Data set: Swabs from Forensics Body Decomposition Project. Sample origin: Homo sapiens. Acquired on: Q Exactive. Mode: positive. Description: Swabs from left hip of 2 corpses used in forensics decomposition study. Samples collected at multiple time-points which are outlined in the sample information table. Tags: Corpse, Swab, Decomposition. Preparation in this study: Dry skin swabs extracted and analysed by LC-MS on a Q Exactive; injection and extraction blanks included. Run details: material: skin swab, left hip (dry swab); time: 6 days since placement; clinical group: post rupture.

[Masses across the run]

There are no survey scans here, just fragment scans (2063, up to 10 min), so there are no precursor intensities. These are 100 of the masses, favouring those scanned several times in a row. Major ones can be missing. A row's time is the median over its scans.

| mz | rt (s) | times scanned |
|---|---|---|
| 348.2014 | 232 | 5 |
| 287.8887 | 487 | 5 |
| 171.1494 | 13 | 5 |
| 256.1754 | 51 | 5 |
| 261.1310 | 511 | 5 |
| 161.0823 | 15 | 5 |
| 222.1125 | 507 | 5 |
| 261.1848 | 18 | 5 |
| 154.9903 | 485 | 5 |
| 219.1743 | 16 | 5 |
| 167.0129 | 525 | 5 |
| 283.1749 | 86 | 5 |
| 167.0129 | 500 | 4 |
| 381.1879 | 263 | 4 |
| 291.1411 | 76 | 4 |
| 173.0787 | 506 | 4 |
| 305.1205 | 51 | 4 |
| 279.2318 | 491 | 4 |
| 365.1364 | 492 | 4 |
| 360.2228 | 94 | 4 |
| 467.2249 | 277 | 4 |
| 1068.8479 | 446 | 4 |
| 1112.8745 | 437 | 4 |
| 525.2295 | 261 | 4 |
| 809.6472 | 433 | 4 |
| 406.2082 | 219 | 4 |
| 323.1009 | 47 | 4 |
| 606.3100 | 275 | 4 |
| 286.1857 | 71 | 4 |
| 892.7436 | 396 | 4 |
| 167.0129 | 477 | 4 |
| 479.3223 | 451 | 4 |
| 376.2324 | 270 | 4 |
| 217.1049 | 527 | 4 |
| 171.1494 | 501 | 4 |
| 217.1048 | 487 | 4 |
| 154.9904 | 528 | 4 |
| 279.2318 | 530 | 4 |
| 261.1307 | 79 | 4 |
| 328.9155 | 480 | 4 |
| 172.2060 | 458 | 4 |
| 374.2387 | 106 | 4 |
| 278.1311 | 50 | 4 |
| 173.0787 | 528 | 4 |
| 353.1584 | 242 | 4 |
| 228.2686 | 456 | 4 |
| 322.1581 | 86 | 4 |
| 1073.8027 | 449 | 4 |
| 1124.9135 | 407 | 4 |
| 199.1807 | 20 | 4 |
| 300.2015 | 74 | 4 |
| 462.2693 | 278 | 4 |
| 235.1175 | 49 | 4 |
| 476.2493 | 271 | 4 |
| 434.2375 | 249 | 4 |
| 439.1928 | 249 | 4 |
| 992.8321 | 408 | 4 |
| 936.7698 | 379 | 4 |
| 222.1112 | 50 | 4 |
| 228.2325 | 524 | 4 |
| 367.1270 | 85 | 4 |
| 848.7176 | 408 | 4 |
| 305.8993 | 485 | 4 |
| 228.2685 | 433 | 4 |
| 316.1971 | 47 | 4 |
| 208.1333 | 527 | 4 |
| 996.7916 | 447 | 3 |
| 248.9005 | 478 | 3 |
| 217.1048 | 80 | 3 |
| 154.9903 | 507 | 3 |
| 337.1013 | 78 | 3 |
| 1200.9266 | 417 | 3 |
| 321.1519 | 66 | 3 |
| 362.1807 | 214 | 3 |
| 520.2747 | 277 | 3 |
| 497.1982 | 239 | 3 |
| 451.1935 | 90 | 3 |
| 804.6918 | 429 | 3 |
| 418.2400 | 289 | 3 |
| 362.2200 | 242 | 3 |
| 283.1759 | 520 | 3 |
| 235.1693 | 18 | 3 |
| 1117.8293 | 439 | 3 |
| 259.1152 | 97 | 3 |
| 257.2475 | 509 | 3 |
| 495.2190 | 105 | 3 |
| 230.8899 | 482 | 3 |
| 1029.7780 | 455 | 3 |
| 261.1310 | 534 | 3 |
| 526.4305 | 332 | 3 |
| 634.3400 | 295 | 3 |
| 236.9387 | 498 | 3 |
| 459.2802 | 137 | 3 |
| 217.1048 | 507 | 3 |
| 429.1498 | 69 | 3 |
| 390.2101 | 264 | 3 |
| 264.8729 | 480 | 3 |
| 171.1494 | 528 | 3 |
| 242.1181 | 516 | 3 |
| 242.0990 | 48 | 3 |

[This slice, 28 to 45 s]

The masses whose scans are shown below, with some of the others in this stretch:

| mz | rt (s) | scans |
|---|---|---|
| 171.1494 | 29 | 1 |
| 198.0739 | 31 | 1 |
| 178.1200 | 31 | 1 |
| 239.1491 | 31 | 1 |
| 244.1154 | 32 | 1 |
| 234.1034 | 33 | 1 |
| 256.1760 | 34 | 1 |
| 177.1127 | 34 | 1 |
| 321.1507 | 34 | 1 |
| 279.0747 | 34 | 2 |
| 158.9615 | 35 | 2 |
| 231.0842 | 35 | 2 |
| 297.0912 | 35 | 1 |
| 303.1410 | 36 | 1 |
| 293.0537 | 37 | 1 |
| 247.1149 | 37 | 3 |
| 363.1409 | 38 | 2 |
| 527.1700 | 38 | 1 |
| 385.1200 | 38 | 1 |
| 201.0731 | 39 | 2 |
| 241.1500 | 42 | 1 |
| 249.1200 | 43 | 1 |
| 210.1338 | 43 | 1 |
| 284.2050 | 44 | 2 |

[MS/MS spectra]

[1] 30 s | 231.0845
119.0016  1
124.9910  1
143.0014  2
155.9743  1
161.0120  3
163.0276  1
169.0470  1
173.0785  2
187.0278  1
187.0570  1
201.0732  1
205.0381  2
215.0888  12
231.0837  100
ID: Ion formula C8H16NaO6+; adduct and structure open. A better scan would help confirm this.

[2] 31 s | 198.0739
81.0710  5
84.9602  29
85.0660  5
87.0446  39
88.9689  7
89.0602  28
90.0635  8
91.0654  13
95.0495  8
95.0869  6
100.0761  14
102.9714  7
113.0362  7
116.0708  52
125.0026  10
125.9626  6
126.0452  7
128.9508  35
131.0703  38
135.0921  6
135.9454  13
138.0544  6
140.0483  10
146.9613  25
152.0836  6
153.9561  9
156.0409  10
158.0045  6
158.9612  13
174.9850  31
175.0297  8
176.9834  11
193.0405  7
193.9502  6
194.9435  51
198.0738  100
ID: Precursor loses C2H4O2 to 138.0544. Low-mass fragments fit 116.0708 C5H10NO2+, 89.0602 C4H9O2+, 87.0446 C4H7O2+. Possible markers: 89.0602 (polyethylene glycol unit). No confident formula. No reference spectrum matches.

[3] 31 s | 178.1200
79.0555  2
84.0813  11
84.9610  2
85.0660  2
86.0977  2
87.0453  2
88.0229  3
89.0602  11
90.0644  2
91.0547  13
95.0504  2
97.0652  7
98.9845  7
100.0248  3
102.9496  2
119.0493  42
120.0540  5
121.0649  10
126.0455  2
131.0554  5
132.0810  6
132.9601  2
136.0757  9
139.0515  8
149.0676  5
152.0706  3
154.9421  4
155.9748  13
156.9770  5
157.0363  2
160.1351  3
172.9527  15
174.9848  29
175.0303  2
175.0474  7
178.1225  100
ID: Best ion formula, uncertain: C9H17NNaO+. This ion alone may not settle the call.

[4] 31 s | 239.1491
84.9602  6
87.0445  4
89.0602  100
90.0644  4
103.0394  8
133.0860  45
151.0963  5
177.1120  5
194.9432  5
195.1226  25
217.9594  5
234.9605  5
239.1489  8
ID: Likely pentaethylene glycol, OCCOCCOCCOCCOCCO or a close isomer (C10H22O6, [M+H]+). Class: Organooxygen compounds.
Ranked candidates for C10H22O6 [M+H]+: pentaethylene glycol, OCCOCCOCCOCCOCCO 0.42; none of these 0.58

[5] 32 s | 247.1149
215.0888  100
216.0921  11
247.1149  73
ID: Precursor loses CH4O to 215.0888. Best ion formula, uncertain: C9H20NaO6+.

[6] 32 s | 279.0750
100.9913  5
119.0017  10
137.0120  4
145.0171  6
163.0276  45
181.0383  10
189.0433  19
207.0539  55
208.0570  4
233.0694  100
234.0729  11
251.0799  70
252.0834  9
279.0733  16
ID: Reads as metal adduct ion.

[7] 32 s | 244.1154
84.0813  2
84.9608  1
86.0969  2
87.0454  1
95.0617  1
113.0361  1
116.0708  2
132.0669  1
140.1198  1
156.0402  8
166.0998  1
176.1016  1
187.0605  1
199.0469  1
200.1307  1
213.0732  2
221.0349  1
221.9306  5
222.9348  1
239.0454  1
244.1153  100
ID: Precursor loses CH5N to 213.0732. Low-mass fragments fit 116.0708 C5H10NO2+, 95.0617 C5H7N2+, 87.0454 C4H7O2+, 86.0969 C5H12N+, 84.0813 C5H10N+. Possible markers: 86.0969 (leucine or isoleucine immonium), 84.0813 (lysine or pipecolate immonium). No confident formula. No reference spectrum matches.

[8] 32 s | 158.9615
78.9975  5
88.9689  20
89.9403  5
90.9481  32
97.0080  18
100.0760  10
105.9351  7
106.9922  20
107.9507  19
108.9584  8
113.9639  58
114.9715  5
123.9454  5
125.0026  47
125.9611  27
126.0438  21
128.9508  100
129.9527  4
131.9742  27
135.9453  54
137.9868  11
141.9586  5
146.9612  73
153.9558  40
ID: Reads as salt cluster ion.

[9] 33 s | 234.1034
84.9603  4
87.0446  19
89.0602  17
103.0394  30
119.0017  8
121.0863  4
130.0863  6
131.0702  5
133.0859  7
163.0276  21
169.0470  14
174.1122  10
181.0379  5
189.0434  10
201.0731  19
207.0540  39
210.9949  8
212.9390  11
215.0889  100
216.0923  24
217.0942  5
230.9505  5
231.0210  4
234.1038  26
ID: Low-mass fragments fit 89.0602 C4H9O2+, 87.0446 C4H7O2+. Possible markers: 89.0602 (polyethylene glycol unit). No confident formula. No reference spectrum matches.

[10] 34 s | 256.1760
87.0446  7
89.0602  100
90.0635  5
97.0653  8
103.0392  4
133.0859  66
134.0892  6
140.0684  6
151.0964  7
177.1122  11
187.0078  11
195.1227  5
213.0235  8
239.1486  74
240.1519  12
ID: Precursor loses NH3 to 239.1486. Fragments: 239.1486 C10H23O6+, 97.0653 C6H9O+, 89.0602 C4H9O2+. [M+NH4]+ of C10H22O6, probably pentaethylene glycol, OCCOCCOCCOCCOCCO. Class: Organooxygen compounds.
Ranked candidates for C10H22O6 [M+NH4]+: pentaethylene glycol, OCCOCCOCCOCCOCCO 0.89; none of these 0.11

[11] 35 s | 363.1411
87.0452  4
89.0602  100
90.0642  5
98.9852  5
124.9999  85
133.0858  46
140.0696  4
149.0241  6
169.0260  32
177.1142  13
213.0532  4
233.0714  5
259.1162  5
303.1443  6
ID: [M+H]+ of C12H27O10P; best candidate, uncertain: hexaethylene glycol monophosphate, O=P(O)(O)OCCOCCOCCOCCOCCOCCO. Class: Organic phosphoric acids and derivatives.
Ranked candidates for C12H27O10P [M+H]+: hexaethylene glycol monophosphate, O=P(O)(O)OCCOCCOCCOCCOCCOCCO 0.63; bis[2-[2-(2-hydroxyethoxy)ethoxy]ethyl] hydrogen phosphate, O=P(O)(OCCOCCOCCO)OCCOCCOCCO 0.11; none of these 0.26

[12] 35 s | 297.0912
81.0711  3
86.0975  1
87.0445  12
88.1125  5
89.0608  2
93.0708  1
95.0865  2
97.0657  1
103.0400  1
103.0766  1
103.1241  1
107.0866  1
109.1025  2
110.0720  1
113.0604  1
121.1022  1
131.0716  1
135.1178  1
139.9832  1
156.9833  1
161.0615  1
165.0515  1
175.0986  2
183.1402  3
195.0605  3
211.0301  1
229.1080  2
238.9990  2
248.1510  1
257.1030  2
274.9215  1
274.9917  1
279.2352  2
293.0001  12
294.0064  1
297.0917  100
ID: Precursor loses C5H8O4 to 165.0515. Low-mass fragments fit 109.1025 C8H13+, 89.0608 C4H9O2+, 88.1125 C5H14N+, 87.0445 C4H7O2+, 81.0711 C6H9+. No confident formula. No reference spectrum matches.

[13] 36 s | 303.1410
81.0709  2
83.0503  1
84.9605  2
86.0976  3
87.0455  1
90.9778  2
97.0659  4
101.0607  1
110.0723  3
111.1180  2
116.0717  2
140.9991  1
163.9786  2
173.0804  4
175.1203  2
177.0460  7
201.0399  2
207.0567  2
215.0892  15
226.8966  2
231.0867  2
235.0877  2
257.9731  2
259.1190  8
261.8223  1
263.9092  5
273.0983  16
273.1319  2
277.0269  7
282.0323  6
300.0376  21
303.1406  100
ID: Precursor loses CH2O to 273.1319. Low-mass fragments fit 116.0717 C5H10NO2+, 111.1180 C8H15+, 87.0455 C4H7O2+, 86.0976 C5H12N+, 81.0709 C6H9+. No confident formula. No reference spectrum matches.

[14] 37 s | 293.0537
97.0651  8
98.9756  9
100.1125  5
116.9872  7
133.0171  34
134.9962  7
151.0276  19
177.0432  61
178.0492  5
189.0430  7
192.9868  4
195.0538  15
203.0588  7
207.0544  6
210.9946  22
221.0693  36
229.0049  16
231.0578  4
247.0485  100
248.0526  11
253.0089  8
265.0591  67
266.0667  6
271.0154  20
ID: Reads as calcium adduct ion (CaC9H17O8+).

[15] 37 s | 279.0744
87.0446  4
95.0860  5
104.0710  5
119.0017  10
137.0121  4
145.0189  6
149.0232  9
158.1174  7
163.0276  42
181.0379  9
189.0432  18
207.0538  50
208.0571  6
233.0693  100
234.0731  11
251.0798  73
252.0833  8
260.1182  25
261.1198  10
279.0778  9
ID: Reads as metal adduct ion.

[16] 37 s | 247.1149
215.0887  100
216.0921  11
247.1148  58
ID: Precursor loses CH4O to 215.0887. Best ion formula, uncertain: C9H20NaO6+.

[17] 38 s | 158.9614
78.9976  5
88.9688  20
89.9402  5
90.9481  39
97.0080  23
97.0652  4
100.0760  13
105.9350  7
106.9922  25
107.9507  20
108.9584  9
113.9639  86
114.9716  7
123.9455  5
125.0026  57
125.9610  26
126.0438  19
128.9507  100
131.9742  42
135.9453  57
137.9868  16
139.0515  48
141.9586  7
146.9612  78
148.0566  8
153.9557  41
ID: Reads as salt cluster ion.

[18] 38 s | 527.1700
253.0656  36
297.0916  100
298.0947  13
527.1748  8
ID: Formula candidates: C24H32O11P+, score 0.09. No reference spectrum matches.

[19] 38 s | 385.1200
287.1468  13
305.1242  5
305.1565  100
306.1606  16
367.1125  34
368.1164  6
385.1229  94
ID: Elutes with scan 11, and together they fit one molecule, C12H27O10P, as [M+H]+ there and [M+Na]+ here. Precursor loses H2O to 367.1125, HPO3 to 305.1565, H3PO4 to 287.1468. Assigned ions: 367.1125 C12H25NaO9P+, 305.1565 C12H26NaO7+. [M+Na]+ of C12H27O10P, probably hexaethylene glycol monophosphate, O=P(O)(O)OCCOCCOCCOCCOCCOCCO. Class: Organic phosphoric acids and derivatives.
Ranked candidates for C12H27O10P [M+Na]+: hexaethylene glycol monophosphate, O=P(O)(O)OCCOCCOCCOCCOCCOCCO 0.72; none of these 0.28

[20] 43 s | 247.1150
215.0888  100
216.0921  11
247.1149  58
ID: Precursor loses CH4O to 215.0888. Best ion formula, uncertain: C9H20NaO6+.

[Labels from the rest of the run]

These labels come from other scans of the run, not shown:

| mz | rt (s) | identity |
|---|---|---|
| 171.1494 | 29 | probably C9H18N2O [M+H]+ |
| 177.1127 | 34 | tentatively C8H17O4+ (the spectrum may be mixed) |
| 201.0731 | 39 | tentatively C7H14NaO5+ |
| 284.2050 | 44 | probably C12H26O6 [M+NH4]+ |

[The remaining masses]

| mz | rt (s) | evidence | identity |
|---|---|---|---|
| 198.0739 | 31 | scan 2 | no label |
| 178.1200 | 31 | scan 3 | tentatively C9H17NNaO+ |
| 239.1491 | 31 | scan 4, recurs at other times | likely pentaethylene glycol or an isomer, C10H22O6 [M+H]+, usually a lab contaminant (perhaps background, or a peak's tail) |
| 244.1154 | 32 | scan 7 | no label |
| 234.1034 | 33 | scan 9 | no label |
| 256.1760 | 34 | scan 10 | likely pentaethylene glycol, C10H22O6 [M+NH4]+, usually a lab contaminant |
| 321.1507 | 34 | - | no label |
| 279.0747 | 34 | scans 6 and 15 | probably a metal adduct ion |
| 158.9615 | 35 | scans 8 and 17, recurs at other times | probably a salt cluster ion (perhaps background, or a peak's tail) |
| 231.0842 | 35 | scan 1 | probably C8H16NaO6+ |
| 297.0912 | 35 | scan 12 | no label |
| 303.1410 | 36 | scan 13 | no label |
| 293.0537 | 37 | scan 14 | probably a calcium adduct ion |
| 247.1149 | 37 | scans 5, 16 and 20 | tentatively C9H20NaO6+ |
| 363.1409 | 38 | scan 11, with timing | probably [M+H]+ of the molecule that gives 385.1200 (likely hexaethylene glycol monophosphate), usually a lab contaminant |
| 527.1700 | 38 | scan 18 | no label |
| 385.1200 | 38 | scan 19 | likely hexaethylene glycol monophosphate, C12H27O10P [M+Na]+, usually a lab contaminant |
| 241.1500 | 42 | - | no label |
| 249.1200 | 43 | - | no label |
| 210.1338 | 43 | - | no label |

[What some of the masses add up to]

- At 38 s, 2 masses probably come from one molecule, likely hexaethylene glycol monophosphate (C12H27O10P), usually a lab contaminant: 385.1200 [M+Na]+ and 363.1409 [M+H]+.